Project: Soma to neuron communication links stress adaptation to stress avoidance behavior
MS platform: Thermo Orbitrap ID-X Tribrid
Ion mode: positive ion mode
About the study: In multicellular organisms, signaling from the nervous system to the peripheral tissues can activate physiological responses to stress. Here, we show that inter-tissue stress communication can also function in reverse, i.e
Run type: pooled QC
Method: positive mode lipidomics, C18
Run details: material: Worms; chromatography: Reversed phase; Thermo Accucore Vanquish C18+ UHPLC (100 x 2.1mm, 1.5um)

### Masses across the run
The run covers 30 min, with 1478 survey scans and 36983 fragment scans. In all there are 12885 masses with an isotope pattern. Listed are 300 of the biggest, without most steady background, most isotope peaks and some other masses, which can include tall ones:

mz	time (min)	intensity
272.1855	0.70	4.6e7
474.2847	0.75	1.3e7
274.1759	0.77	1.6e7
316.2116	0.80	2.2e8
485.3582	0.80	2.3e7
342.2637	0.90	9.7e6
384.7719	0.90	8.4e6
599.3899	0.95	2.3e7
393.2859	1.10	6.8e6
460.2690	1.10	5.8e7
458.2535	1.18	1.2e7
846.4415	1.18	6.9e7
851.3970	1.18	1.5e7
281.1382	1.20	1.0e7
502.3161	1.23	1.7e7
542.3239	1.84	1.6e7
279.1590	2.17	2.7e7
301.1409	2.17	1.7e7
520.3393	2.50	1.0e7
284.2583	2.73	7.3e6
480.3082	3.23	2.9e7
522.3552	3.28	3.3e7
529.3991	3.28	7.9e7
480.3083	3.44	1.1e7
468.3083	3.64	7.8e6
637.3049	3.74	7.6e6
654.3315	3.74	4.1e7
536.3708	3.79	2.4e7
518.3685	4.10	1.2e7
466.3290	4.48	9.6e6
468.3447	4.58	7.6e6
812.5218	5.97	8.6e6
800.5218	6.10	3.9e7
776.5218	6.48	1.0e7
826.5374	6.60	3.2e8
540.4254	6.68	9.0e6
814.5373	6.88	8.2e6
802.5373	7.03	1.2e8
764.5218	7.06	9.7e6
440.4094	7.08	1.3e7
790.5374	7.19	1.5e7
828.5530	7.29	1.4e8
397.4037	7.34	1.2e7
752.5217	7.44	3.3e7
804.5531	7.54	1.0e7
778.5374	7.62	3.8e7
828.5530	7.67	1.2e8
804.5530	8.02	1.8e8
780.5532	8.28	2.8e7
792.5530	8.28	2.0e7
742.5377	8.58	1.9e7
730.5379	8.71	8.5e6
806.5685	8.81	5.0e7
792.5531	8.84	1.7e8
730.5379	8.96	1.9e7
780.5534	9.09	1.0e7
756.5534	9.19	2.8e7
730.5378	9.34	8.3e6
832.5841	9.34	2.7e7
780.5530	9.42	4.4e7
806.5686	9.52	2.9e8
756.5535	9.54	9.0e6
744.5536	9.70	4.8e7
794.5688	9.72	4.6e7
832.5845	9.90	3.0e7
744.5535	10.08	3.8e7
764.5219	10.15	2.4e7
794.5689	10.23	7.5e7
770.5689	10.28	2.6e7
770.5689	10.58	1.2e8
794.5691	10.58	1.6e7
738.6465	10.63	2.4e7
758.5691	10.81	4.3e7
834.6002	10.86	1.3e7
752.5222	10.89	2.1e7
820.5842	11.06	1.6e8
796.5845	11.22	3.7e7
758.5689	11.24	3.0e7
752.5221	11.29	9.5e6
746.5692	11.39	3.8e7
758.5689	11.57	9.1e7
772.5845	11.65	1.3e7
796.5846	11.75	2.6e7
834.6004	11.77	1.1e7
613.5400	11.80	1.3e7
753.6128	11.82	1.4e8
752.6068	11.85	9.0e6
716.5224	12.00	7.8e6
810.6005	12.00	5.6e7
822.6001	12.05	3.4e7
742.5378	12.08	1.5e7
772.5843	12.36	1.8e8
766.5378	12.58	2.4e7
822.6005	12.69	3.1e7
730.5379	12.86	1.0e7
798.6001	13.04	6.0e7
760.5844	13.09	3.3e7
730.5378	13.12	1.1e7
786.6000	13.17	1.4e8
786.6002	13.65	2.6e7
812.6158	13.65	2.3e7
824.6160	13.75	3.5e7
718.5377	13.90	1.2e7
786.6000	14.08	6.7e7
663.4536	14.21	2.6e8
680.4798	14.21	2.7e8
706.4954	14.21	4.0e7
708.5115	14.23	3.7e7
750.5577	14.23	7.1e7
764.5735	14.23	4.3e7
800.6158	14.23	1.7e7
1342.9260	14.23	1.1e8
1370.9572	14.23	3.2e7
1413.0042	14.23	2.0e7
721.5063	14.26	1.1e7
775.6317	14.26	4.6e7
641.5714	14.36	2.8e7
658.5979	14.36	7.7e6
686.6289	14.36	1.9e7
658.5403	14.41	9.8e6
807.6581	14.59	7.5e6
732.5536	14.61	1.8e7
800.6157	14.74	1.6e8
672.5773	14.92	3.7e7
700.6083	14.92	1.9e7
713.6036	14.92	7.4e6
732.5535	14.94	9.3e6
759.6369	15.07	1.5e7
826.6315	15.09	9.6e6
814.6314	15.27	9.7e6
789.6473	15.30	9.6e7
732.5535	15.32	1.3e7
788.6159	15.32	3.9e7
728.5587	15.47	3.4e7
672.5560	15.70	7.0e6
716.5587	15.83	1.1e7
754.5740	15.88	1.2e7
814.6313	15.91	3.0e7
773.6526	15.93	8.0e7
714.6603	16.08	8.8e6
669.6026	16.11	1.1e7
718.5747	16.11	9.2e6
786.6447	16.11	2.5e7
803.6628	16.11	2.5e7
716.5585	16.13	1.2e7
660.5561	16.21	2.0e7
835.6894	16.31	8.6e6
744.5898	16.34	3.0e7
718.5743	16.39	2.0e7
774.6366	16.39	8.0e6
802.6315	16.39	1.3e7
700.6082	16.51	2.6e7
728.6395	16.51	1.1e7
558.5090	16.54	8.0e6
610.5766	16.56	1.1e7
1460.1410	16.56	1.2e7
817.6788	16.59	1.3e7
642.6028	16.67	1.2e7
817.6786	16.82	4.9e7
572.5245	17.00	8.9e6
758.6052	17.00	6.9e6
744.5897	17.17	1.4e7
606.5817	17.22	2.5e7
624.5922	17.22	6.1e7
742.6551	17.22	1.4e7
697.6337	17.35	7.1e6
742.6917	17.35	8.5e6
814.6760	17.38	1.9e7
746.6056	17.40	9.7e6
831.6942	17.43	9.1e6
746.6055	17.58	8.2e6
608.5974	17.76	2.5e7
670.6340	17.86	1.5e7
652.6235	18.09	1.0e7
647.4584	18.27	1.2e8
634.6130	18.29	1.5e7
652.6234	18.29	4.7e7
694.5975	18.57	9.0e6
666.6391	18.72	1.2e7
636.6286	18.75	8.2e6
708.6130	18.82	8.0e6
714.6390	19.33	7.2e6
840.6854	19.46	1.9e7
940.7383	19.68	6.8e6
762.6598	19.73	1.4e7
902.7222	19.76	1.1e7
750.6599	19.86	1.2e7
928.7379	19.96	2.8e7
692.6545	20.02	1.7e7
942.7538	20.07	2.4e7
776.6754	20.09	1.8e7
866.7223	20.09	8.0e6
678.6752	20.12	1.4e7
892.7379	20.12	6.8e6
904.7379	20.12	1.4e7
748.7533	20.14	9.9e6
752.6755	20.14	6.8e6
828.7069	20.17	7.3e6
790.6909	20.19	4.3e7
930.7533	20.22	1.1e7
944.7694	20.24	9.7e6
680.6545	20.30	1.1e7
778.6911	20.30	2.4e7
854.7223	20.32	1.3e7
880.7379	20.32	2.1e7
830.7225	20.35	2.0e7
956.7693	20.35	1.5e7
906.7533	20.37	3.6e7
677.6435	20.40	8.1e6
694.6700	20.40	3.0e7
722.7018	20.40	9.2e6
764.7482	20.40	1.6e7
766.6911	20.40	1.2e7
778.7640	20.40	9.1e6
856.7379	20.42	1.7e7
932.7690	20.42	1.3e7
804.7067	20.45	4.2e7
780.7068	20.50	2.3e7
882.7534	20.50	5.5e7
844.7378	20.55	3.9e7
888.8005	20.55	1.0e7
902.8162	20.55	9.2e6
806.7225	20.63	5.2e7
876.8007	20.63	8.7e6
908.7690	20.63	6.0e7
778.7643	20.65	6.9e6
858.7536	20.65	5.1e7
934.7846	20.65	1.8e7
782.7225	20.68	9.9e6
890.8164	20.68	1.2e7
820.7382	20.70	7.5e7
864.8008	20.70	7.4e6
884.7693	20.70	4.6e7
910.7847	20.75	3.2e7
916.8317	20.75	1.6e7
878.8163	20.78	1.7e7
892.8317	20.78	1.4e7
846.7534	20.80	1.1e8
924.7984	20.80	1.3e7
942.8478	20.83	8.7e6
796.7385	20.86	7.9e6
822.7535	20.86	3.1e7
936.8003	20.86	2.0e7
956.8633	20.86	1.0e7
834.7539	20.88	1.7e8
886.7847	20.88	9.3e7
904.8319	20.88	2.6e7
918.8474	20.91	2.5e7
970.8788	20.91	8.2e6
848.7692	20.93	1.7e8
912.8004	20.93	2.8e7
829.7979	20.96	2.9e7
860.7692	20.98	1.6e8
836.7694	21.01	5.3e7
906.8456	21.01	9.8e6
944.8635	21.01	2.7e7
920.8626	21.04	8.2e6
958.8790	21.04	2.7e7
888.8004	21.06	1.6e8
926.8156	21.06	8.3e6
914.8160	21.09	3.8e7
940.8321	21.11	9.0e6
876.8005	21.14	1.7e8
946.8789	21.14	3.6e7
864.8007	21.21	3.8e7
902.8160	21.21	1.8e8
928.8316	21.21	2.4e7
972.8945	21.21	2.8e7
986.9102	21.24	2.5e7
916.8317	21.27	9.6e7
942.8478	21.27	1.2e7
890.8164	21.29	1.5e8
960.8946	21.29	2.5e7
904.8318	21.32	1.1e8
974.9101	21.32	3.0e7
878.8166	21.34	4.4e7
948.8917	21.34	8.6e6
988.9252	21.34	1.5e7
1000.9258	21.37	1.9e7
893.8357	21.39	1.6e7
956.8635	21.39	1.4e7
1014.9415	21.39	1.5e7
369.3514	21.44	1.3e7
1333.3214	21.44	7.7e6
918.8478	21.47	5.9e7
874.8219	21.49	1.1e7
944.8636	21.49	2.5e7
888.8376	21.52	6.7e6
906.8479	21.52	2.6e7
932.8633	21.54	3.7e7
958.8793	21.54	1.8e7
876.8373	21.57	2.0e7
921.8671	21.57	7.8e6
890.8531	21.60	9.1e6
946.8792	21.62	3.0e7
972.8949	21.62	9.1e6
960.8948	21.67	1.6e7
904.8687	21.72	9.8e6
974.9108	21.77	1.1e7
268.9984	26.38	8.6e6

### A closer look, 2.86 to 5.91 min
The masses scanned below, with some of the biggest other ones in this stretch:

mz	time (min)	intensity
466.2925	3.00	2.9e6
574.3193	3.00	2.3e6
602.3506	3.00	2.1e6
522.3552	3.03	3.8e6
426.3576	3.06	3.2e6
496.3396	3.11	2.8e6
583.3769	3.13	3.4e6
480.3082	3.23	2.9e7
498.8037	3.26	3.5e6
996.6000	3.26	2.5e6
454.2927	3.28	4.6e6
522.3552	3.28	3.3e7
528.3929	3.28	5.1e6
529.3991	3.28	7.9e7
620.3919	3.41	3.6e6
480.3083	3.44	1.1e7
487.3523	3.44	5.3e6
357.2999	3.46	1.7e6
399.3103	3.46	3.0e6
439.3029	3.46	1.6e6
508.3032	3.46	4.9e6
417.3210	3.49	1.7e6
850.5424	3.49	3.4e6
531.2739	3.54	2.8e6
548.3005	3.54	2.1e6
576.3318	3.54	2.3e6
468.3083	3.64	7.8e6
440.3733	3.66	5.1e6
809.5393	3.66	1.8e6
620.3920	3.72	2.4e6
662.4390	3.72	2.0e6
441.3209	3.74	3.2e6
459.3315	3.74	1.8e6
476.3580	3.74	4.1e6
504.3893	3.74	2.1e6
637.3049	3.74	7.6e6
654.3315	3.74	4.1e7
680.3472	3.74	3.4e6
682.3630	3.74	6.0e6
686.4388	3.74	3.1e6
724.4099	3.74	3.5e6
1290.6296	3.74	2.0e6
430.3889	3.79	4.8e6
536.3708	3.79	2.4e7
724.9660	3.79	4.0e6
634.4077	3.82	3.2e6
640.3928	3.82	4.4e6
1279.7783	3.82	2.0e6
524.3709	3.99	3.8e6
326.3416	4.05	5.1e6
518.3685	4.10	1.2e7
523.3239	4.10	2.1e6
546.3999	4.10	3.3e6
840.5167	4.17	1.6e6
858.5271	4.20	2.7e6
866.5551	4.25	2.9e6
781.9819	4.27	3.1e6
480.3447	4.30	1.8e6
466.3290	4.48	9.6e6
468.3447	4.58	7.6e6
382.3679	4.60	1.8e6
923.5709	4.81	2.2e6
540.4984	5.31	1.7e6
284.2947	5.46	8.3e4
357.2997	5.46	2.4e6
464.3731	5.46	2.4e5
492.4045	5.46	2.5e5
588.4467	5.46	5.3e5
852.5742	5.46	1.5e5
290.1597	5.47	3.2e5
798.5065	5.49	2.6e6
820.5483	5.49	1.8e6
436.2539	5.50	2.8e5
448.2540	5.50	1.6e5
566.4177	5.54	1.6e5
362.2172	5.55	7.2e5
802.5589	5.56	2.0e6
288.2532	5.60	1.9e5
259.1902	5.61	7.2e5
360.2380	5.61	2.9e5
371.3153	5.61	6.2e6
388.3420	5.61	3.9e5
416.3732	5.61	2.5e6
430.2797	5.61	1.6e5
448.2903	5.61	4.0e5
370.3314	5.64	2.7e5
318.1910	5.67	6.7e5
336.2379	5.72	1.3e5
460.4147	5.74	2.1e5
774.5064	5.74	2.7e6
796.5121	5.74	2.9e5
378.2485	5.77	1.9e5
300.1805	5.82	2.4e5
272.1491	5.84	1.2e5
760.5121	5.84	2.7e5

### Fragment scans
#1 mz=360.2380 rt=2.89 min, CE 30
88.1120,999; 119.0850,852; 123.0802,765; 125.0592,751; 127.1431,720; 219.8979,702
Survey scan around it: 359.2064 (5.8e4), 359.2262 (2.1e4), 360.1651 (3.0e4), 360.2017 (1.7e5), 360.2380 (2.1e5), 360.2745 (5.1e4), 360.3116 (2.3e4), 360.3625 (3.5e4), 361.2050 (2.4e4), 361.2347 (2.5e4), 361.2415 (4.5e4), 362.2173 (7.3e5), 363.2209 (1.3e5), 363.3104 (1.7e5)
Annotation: Ion formula probably C18H34NO6+. A better scan would help confirm this. The spectrum may be mixed.
Fragment ions:
  125.0592 C7H9O2+
  123.0802 C8H11O+
  119.0850 C9H11+
  88.1120 C5H14N+

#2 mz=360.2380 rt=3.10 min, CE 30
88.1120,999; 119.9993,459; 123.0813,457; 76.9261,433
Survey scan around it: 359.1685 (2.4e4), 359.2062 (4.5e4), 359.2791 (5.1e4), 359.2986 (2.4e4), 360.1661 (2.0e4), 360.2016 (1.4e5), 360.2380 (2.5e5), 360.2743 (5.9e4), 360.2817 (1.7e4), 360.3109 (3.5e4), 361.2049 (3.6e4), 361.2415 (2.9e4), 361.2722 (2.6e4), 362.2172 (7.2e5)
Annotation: Ion formula probably C18H34NO6+. A better scan would help confirm this. The spectrum may be mixed.

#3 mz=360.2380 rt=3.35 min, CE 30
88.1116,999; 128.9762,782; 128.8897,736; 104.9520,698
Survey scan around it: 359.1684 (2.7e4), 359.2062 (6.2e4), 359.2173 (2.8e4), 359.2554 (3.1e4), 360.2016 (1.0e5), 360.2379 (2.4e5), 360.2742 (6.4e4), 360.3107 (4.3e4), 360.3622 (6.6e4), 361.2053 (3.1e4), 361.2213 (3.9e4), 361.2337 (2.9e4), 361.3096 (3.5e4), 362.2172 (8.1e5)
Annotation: Ion formula probably C18H34NO6+. A better scan would help confirm this. The spectrum may be mixed.

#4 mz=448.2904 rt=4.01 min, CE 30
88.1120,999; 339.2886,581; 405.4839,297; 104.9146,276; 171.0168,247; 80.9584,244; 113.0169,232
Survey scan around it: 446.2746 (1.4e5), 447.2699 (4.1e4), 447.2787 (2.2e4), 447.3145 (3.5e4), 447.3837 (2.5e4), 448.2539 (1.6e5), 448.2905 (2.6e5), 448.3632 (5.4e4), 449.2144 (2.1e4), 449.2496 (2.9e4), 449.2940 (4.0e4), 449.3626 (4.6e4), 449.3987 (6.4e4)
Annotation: Fragments with one fitting formula: 88.1120 C5H14N+. Candidate ion formulas, none certain: C22H42NO8+ 0.23. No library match.

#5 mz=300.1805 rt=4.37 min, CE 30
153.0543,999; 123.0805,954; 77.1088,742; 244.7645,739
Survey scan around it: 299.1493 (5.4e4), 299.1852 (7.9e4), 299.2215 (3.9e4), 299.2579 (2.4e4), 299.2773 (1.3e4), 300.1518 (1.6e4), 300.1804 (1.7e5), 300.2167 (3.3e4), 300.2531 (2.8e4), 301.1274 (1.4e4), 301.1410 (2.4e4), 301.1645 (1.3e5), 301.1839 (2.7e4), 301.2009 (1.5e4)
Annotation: The ion is C15H26NO5+.
Fragment ions:
  153.0543 C8H9O3+
  123.0805 C8H11O+

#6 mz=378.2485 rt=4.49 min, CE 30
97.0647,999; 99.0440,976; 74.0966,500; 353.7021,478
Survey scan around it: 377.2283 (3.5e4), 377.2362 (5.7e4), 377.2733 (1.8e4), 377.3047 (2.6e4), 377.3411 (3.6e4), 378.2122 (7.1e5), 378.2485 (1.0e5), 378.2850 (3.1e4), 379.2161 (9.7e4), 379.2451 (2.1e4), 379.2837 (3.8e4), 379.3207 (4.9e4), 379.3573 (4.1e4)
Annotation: The ion is C18H36NO7+.
Fragment ions:
  99.0440 C5H7O2+
  97.0647 C6H9O+
  74.0966 C4H12N+

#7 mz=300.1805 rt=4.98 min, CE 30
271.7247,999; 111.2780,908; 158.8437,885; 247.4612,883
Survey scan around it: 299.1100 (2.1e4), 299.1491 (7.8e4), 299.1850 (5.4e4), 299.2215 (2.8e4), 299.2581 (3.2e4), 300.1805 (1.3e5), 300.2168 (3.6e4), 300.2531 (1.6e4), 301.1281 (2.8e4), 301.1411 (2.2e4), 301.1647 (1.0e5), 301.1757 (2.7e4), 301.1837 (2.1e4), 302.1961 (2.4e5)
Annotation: Ion formula probably C15H26NO5+. A better scan would help confirm this. Some main peaks are unassigned, so the spectrum may be mixed.

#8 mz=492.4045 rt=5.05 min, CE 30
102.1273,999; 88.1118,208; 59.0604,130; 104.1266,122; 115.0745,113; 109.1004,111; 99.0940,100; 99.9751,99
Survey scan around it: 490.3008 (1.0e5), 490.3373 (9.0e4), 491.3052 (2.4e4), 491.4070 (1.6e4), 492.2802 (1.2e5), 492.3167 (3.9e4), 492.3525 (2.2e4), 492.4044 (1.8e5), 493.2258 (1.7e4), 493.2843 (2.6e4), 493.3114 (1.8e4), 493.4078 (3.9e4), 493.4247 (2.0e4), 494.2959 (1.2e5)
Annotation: Ion formula probably C30H54NO4+.
Fragment ions:
  115.0745 C6H11O2+
  109.1004 C8H13+
  102.1273 C6H16N+
  88.1118 C5H14N+

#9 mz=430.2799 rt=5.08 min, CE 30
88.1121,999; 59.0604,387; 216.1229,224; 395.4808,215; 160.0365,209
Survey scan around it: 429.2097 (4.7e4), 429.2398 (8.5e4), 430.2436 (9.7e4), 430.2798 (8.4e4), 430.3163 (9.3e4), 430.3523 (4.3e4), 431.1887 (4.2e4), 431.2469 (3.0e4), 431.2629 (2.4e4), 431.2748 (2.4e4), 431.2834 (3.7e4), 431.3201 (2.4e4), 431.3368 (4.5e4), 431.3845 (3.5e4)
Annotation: Fragments with one fitting formula: 88.1121 C5H14N+, 59.0604 C2H7N2+. No confident formula. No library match. The spectrum may be mixed.

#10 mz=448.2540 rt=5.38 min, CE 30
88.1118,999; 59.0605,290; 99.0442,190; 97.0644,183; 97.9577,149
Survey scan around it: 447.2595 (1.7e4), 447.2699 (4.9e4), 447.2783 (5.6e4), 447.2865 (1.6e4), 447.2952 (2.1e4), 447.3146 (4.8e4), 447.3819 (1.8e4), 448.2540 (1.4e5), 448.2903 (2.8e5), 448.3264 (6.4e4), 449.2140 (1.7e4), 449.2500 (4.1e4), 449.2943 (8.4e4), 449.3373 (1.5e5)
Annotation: Fragments with one fitting formula: 99.0442 C5H7O2+, 97.0644 C6H9O+, 88.1118 C5H14N+, 59.0605 C2H7N2+. No confident formula. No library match. The spectrum may be mixed.

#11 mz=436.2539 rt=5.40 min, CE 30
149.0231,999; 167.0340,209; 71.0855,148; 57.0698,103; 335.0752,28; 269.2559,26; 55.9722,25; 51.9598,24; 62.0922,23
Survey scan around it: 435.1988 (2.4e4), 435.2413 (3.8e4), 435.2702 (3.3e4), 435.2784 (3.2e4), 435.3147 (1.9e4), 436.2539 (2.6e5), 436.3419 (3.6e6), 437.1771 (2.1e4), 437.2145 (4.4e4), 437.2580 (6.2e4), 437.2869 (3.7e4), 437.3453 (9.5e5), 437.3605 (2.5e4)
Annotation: Fragments with one fitting formula: 71.0855 C5H11+, 57.0698 C4H9+. No confident formula. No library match. The spectrum may be mixed.

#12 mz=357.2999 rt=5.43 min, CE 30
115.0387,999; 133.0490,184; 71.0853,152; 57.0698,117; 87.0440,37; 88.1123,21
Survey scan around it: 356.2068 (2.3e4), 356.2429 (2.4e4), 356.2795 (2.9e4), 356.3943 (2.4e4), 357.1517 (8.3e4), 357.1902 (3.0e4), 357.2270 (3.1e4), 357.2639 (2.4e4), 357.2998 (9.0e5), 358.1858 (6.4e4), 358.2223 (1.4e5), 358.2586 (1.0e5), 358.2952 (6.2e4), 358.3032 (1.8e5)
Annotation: Likely formula C21H40O4 ([M+H]+, ion C21H41O4+). Class: Fatty Acyls.
Fragment ions:
  133.0490 C5H9O4+
  115.0387 C5H7O3+
  71.0853 C5H11+
  57.0698 C4H9+
Possible structures for C21H40O4 [M+H]+ (probability):
  bis(2-ethylhexyl) pentanedioate, CCCCC(CC)COC(=O)CCCC(=O)OCC(CC)CCCC 0.14
  bis(2-ethylhexyl) 2-methylbutanedioate, CCCCC(CC)COC(=O)CC(C)C(=O)OCC(CC)CCCC 0.03
  something else 0.83

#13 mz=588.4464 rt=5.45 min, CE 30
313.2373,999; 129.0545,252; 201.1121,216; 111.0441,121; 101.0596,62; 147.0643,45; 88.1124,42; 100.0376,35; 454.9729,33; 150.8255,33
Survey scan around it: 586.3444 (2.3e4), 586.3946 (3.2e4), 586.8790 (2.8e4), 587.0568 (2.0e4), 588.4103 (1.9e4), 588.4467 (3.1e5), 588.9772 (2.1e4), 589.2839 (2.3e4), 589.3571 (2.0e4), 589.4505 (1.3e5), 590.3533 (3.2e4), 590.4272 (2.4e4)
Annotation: Likely formula C32H58O8 ([M+NH4]+, ion C32H62NO8+).
Fragment ions:
  313.2373 C18H33O4+
  201.1121 C10H17O4+
  147.0643 C6H11O4+
  129.0545 C6H9O3+
  111.0441 C6H7O2+
  101.0596 C5H9O2+

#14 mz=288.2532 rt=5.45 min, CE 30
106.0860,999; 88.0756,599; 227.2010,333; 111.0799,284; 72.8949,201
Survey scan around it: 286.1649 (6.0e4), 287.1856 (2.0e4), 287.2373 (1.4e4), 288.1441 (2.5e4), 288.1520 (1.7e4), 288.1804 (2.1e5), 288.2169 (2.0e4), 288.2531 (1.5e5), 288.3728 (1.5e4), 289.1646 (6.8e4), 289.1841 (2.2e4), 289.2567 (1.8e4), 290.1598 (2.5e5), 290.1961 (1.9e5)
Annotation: [M+H]+ of C16H33NO3: Lauryl diethanolamide, CCCCCCCCCCCC(=O)N(CCO)CCO, or an isomer much like it. Class: Fatty Acyls.
Fragment ions:
  227.2010 C14H27O2+ (C2H7NO lost)
  111.0799 C7H11O+
  106.0860 C4H12NO2+
  88.0756 C4H10NO+
Possible structures for C16H33NO3 [M+H]+ (probability):
  Lauryl diethanolamide, CCCCCCCCCCCC(=O)N(CCO)CCO 0.16
  something else 0.84

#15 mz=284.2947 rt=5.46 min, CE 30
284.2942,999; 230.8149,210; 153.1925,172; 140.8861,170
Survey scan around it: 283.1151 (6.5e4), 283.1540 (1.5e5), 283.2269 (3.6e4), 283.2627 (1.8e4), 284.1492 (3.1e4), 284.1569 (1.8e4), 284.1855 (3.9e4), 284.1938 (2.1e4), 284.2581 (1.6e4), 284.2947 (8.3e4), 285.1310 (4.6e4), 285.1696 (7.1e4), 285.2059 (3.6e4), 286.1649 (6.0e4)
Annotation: Ion formula probably C18H38NO+. The spectrum may be mixed.

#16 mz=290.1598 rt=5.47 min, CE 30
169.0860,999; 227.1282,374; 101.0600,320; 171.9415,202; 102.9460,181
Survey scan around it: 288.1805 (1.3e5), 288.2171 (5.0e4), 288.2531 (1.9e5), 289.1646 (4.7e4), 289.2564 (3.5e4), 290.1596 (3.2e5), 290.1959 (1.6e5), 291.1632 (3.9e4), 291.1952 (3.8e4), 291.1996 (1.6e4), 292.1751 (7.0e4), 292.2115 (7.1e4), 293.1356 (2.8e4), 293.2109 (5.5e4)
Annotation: The ion is C13H24NO6+.
Fragment ions:
  227.1282 C12H19O4+ (CH5NO2 lost)
  169.0860 C9H13O3+
  101.0600 C5H9O2+
Possible structures for C13H23NO6 [M+H]+ (probability):
  diethyl 2-[(2S)-4-methyl-1-nitropentan-2-yl]propanedioate, CCOC(=O)C(C(=O)OCC)C(CC(C)C)C[N+](=O)[O-] 0.18
  something else 0.82

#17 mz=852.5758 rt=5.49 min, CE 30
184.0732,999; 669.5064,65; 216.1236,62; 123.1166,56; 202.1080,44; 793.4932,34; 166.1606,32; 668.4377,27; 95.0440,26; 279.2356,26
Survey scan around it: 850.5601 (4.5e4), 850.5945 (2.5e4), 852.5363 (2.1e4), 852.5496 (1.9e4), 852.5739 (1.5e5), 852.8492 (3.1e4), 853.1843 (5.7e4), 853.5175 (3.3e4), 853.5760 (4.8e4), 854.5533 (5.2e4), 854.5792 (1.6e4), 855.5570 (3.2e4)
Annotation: [M]+ of C47H83NO10P; a weak lead is PC(DiMe(11,3)/MonoMe(11,3)), CCCc1cc(C)c(CCCCCCCCCCC(=O)OC(COC(=O)CCCCCCCCCCc2oc(CCC)c(C)c2C)COP(=O)(O)OCC[N+](C)(C)C)o1 or something close to it. Class: Glycerophospholipids.
Fragment ions:
  184.0732 C5H15NO4P+
  123.1166 C9H15+

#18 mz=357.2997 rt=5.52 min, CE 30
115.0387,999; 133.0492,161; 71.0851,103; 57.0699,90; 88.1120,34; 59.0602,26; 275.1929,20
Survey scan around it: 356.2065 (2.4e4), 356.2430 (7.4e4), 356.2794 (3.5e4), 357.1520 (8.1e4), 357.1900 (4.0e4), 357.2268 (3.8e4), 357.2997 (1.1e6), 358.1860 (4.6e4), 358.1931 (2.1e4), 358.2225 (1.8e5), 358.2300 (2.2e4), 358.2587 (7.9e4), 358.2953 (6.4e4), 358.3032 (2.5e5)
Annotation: Likely formula C21H40O4 ([M+H]+, ion C21H41O4+). Class: Fatty Acyls.
Fragment ions:
  133.0492 C5H9O4+
  115.0387 C5H7O3+
  71.0851 C5H11+
  57.0699 C4H9+
Possible structures for C21H40O4 [M+H]+ (probability):
  bis(2-ethylhexyl) pentanedioate, CCCCC(CC)COC(=O)CCCC(=O)OCC(CC)CCCC 0.14
  bis(2-ethylhexyl) 2-methylbutanedioate, CCCCC(CC)COC(=O)CC(C)C(=O)OCC(CC)CCCC 0.03
  something else 0.83

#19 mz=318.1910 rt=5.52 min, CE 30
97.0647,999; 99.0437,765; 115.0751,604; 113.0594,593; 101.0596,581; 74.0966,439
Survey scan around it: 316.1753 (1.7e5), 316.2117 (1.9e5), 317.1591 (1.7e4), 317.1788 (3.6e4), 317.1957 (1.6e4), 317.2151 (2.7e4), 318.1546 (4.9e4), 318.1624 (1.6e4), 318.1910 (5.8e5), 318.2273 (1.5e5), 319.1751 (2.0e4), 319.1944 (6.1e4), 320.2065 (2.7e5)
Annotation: Ion formula probably C15H28NO6+.
Fragment ions:
  115.0751 C6H11O2+
  113.0594 C6H9O2+
  101.0596 C5H9O2+
  99.0437 C5H7O2+
  97.0647 C6H9O+

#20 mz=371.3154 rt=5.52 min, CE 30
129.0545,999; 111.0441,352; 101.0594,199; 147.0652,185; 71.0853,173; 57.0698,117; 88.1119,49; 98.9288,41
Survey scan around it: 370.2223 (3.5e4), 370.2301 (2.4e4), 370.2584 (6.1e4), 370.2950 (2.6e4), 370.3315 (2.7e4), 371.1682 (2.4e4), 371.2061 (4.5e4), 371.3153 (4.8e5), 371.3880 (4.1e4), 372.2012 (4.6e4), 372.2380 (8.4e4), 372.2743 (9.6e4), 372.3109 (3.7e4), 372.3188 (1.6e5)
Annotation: [M+H]+, C22H42O4, CCCCC(CC)COC(=O)CCCCC(=O)OCC(CC)CCCC, Di(2-ethylhexyl) adipate [level 2].
Fragment ions:
  147.0652 C6H11O4+
  129.0545 C6H9O3+
  111.0441 C6H7O2+
  101.0594 C5H9O2+
  71.0853 C5H11+
  57.0698 C4H9+

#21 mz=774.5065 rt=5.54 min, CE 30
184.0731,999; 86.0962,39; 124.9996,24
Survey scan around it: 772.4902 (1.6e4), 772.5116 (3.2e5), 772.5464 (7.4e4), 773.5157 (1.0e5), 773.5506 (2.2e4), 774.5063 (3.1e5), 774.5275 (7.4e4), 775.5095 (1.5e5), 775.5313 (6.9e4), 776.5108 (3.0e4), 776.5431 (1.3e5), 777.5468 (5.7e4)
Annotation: PC 36:8, C44H72NO8P, [M+H]+; phosphatidylcholine by its class-specific fragments. Only the total of carbons and double bonds is known.
Fragment ions:
  184.0731 C5H15NO4P+

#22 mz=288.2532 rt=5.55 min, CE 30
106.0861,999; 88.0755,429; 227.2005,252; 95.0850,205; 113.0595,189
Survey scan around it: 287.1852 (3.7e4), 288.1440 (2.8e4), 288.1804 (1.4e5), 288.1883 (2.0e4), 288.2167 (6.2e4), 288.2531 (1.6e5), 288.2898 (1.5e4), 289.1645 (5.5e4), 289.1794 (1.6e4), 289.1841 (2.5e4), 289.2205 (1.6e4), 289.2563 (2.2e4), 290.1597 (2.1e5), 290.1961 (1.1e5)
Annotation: [M+H]+ of C16H33NO3: Lauryl diethanolamide, CCCCCCCCCCCC(=O)N(CCO)CCO, or an isomer much like it.
Fragment ions:
  227.2005 C14H27O2+ (C2H7NO lost)
  113.0595 C6H9O2+
  106.0861 C4H12NO2+
  95.0850 C7H11+
  88.0755 C4H10NO+
Possible structures for C16H33NO3 [M+H]+ (probability):
  Lauryl diethanolamide, CCCCCCCCCCCC(=O)N(CCO)CCO 0.16
  something else 0.84

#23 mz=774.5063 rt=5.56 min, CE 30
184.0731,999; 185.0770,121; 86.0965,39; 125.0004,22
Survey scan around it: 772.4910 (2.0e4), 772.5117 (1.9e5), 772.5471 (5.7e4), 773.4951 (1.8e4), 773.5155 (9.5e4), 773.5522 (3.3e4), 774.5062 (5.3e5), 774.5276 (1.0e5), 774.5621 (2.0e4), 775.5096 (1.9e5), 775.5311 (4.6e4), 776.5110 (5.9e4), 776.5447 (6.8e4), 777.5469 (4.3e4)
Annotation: Fragments are those of a phosphatidylcholine. Mass fits PC 36:8, C44H72NO8P, as [M+H]+.
Fragment ions:
  184.0731 C5H15NO4P+

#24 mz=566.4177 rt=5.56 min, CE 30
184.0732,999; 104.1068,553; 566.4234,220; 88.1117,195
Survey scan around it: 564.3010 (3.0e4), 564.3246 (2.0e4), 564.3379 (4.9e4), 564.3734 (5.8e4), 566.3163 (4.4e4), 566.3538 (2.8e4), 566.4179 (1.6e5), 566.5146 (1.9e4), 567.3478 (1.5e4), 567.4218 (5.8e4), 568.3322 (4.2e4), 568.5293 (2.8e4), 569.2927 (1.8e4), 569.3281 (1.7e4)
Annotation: The ion is C29H61NO7P+.
Fragment ions:
  566.4234 precursor
  184.0732 C5H15NO4P+
  104.1068 C5H14NO+
  88.1117 C5H14N+

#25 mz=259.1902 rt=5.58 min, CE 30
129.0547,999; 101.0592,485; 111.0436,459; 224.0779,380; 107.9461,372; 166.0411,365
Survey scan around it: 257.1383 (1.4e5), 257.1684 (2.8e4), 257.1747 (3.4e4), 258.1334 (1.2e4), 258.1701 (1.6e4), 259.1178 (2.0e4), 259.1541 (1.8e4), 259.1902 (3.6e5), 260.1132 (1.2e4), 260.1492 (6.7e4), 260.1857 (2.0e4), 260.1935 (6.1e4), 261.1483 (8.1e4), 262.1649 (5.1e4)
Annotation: Likely formula C14H26O4 ([M+H]+, ion C14H27O4+). Class: Fatty Acyls.
Fragment ions:
  129.0547 C6H9O3+
  111.0436 C6H7O2+
  101.0592 C5H9O2+

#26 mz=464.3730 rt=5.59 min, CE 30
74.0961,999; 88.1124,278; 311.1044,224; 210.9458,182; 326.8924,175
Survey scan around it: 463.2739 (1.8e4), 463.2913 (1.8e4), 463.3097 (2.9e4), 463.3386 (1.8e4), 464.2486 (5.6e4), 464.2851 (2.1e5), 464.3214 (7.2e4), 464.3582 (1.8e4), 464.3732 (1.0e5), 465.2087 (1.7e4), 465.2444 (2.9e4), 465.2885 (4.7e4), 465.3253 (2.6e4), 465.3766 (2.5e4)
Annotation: The ion is C28H50NO4+.
Fragment ions:
  88.1124 C5H14N+
  74.0961 C4H12N+

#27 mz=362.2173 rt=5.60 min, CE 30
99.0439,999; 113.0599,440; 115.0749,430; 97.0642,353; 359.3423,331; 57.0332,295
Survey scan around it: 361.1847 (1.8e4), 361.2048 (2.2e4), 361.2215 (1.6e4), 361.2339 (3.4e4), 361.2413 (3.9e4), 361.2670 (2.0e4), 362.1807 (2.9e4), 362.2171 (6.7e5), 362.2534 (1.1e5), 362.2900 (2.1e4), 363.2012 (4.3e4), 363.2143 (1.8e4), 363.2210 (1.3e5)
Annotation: The ion is C17H32NO7+.
Fragment ions:
  115.0749 C6H11O2+
  113.0599 C6H9O2+
  99.0439 C5H7O2+
  97.0642 C6H9O+
  57.0332 C3H5O+

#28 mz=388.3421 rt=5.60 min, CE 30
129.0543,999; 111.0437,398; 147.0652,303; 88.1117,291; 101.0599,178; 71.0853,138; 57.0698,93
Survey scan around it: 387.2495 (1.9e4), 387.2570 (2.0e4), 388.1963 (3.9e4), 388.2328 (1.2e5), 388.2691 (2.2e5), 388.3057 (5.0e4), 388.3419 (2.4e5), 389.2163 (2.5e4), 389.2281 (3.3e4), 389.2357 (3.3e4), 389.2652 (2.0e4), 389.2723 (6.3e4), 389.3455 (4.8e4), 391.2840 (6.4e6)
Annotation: Elutes with scan 20, and together they fit one molecule, C22H42O4, as [M+H]+ there and [M+NH4]+ here. The ion is then C22H46NO4+.
Fragment ions:
  147.0652 C6H11O4+
  129.0543 C6H9O3+
  111.0437 C6H7O2+
  101.0599 C5H9O2+
  71.0853 C5H11+
  57.0698 C4H9+

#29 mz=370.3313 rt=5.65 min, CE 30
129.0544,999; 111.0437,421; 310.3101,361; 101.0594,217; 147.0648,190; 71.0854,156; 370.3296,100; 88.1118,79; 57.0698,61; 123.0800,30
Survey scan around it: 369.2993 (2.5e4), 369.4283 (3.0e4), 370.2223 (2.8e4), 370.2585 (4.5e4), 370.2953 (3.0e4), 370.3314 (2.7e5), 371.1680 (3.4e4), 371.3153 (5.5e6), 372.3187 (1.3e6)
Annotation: The ion is C22H44NO3+. Class: Fatty Acyls.
Fragment ions:
  370.3296 precursor
  310.3101 C20H40NO+ (C2H4O2 lost)
  129.0544 C6H9O3+
  111.0437 C6H7O2+
  101.0594 C5H9O2+
  88.1118 C5H14N+
  71.0854 C5H11+
  57.0698 C4H9+

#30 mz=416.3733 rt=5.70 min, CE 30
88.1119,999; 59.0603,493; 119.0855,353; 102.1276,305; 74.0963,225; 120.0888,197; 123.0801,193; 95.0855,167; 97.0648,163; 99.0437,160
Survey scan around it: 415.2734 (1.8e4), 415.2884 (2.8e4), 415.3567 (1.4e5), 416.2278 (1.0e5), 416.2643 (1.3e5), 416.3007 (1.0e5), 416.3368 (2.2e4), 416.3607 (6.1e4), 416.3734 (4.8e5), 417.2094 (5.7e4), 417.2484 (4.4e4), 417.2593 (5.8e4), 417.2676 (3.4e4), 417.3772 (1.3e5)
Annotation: The ion is C24H50NO4+.
Fragment ions:
  123.0801 C8H11O+
  119.0855 C9H11+
  99.0437 C5H7O2+
  97.0648 C6H9O+
  95.0855 C7H11+

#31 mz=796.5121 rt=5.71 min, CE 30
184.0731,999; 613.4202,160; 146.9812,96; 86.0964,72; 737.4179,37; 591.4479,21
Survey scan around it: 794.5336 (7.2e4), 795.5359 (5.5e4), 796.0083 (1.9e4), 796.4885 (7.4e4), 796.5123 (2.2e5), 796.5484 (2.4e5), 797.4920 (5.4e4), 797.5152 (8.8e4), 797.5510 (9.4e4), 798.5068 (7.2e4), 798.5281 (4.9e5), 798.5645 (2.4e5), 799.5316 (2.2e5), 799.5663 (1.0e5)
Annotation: Likely formula C43H74NO10P ([M+H]+, ion C43H75NO10P+).
Fragment ions:
  613.4202 C34H62O7P+
  184.0731 C5H15NO4P+
  86.0964 C5H12N+

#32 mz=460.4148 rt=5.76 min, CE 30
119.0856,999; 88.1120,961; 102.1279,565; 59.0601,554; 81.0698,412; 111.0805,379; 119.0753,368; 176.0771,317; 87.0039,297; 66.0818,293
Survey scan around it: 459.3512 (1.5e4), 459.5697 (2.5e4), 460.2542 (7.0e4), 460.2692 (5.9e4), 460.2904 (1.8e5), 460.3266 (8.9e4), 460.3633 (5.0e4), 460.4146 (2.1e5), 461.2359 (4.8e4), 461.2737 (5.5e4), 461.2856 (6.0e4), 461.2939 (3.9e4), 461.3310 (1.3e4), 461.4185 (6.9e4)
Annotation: The ion is C30H54NO2+.
Fragment ions:
  119.0856 C9H11+
  111.0805 C7H11O+
  102.1279 C6H16N+
  88.1120 C5H14N+
  81.0698 C6H9+

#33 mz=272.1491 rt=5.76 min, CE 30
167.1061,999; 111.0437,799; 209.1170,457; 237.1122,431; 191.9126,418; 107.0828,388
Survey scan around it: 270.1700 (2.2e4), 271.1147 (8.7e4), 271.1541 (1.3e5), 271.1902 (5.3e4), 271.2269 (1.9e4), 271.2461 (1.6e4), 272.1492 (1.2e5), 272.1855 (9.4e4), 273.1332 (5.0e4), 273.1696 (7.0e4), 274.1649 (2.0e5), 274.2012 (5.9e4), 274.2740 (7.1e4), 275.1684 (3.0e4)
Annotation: Likely formula C13H18O5 ([M+NH4]+, ion C13H22NO5+).
Fragment ions:
  237.1122 C13H17O4+ (H2O + NH3 lost)
  209.1170 C12H17O3+ (CH5NO2 lost)
  167.1061 C10H15O2+
  111.0437 C6H7O2+

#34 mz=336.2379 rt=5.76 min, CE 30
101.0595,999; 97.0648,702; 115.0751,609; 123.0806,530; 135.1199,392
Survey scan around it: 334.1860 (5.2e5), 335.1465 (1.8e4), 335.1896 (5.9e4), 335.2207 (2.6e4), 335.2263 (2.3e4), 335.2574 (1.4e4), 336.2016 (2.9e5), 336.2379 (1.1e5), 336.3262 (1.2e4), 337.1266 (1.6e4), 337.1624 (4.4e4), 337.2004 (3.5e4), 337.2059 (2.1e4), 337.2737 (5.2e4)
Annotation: The ion is C16H34NO6+.
Fragment ions:
  123.0806 C8H11O+
  115.0751 C6H11O2+
  101.0595 C5H9O2+
  97.0648 C6H9O+

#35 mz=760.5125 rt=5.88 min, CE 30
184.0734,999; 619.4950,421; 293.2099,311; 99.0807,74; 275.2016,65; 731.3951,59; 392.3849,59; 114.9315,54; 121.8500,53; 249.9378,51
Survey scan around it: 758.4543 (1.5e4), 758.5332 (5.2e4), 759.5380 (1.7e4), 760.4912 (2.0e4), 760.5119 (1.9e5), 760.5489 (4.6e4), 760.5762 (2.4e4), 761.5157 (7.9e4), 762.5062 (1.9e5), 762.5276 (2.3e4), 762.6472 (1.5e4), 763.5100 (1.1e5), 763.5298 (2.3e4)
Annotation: The ion is C40H75NO10P+.
Fragment ions:
  293.2099 C18H29O3+
  184.0734 C5H15NO4P+
  99.0807 C6H11O+

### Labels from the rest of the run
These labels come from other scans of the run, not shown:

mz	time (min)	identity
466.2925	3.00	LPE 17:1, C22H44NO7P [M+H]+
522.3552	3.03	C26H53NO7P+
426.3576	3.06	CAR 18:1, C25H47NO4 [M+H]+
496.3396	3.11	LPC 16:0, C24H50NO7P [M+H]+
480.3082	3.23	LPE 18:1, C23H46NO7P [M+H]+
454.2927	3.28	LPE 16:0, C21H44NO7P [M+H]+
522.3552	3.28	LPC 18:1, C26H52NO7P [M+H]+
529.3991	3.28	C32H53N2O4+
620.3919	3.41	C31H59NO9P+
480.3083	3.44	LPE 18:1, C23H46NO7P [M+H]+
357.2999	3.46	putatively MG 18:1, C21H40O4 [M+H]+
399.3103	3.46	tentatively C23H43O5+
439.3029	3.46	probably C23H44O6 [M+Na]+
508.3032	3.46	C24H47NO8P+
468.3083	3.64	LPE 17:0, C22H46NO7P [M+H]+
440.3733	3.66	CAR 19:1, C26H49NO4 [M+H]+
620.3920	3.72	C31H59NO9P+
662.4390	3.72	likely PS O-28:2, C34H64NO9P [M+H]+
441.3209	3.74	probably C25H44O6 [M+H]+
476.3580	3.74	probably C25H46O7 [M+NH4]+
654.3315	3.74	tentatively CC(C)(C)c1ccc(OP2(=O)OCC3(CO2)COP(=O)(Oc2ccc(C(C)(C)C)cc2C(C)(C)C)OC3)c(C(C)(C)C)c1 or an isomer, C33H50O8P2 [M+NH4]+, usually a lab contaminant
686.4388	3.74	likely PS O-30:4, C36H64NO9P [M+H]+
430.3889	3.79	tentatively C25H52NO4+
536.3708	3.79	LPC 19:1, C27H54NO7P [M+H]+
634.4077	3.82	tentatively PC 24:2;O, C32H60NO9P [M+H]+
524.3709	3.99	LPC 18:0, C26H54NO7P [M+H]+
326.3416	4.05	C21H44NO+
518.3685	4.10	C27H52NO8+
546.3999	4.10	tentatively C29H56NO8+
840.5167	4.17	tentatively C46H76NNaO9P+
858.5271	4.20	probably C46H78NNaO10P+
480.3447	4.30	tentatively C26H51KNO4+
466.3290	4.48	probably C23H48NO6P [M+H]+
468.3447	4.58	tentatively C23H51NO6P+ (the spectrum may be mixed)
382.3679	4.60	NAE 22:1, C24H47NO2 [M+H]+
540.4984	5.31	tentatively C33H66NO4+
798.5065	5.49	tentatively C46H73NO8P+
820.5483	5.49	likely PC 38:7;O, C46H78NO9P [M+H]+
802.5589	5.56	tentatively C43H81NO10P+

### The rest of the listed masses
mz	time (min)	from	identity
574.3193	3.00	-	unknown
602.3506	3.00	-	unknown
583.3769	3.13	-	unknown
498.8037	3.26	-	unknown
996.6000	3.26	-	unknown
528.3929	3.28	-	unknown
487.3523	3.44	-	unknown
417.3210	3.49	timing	probably [M+H]+ of the molecule that gives 439.3029 (C23H44O6)
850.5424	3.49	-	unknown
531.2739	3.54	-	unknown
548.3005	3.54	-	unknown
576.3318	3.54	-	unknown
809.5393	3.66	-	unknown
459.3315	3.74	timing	probably [M+H]+ of the molecule that gives 476.3580 (C25H46O7)
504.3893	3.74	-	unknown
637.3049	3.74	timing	probably [M+H]+ of the molecule that gives 654.3315 (C33H50O8P2), usually a lab contaminant
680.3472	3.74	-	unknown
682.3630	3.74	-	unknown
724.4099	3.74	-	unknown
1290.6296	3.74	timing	probably [2M+NH4]+ of the molecule that gives 654.3315 (C33H50O8P2), usually a lab contaminant
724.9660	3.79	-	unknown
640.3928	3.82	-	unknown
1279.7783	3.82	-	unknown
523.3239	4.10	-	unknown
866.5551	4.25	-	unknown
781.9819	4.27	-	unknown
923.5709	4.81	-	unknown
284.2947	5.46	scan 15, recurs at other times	tentatively C18H38NO+ (the spectrum may be mixed) (perhaps background, or a peak's tail)
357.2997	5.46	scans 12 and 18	probably C21H40O4 [M+H]+
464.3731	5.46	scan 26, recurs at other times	C28H50NO4+ (perhaps background, or a peak's tail)
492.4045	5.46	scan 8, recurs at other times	tentatively C30H54NO4+ (perhaps background, or a peak's tail)
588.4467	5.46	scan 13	probably C32H58O8 [M+NH4]+
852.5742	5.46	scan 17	tentatively PC(DiMe(11,3)/MonoMe(11,3)) or an isomer, C47H83NO10P [M]+
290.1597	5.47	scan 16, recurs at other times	C13H24NO6+ (perhaps background, or a peak's tail)
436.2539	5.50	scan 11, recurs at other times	unknown (perhaps background, or a peak's tail)
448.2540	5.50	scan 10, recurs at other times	unknown (perhaps background, or a peak's tail)
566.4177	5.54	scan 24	C29H61NO7P+
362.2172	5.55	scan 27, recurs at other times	C17H32NO7+ (perhaps background, or a peak's tail)
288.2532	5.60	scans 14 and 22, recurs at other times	Lauryl diethanolamide or an isomer, C16H33NO3 [M+H]+, usually a lab contaminant (perhaps background, or a peak's tail)
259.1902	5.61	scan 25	probably C14H26O4 [M+H]+
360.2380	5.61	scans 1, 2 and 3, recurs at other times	tentatively C18H34NO6+ (the spectrum may be mixed) (perhaps background, or a peak's tail)
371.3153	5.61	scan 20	putatively Di(2-ethylhexyl) adipate, C22H42O4 [M+H]+, usually a lab contaminant
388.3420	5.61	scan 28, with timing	probably [M+NH4]+ of the molecule that gives 371.3153 (putatively Di(2-ethylhexyl) adipate), usually a lab contaminant
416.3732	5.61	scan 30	C24H50NO4+
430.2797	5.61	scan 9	unknown
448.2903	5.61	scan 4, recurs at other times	unknown (perhaps background, or a peak's tail)
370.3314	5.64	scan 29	C22H44NO3+
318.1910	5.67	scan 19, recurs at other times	tentatively C15H28NO6+ (perhaps background, or a peak's tail)
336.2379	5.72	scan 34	C16H34NO6+
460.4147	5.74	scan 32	C30H54NO2+
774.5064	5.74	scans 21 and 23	PC 36:8, C44H72NO8P [M+H]+
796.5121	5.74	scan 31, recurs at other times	probably C43H74NO10P [M+H]+ (perhaps background, or a peak's tail)
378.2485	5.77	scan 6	C18H36NO7+
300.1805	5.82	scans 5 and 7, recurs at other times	C15H26NO5+ (perhaps background, or a peak's tail)
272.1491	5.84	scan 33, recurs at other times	probably C13H18O5 [M+NH4]+ (perhaps background, or a peak's tail)
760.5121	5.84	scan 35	C40H75NO10P+

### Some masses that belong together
- At 3.46 min, 2 masses probably come from one molecule, C23H44O6: 439.3029 [M+Na]+ and 417.3210 [M+H]+.
- At 3.74 min, 3 masses probably come from one molecule, tentatively CC(C)(C)c1ccc(OP2(=O)OCC3(CO2)COP(=O)(Oc2ccc(C(C)(C)C)cc2C(C)(C)C)OC3)c(C(C)(C)C)c1 or an isomer (C33H50O8P2), usually a lab contaminant: 654.3315 [M+NH4]+, 637.3049 [M+H]+ and 1290.6296 [2M+NH4]+.
- At 3.74 min, 2 masses probably come from one molecule, C25H46O7: 476.3580 [M+NH4]+ and 459.3315 [M+H]+.
- At 5.61 min, 2 masses probably come from one molecule, putatively Di(2-ethylhexyl) adipate (C22H42O4), usually a lab contaminant: 371.3153 [M+H]+ and 388.3420 [M+NH4]+.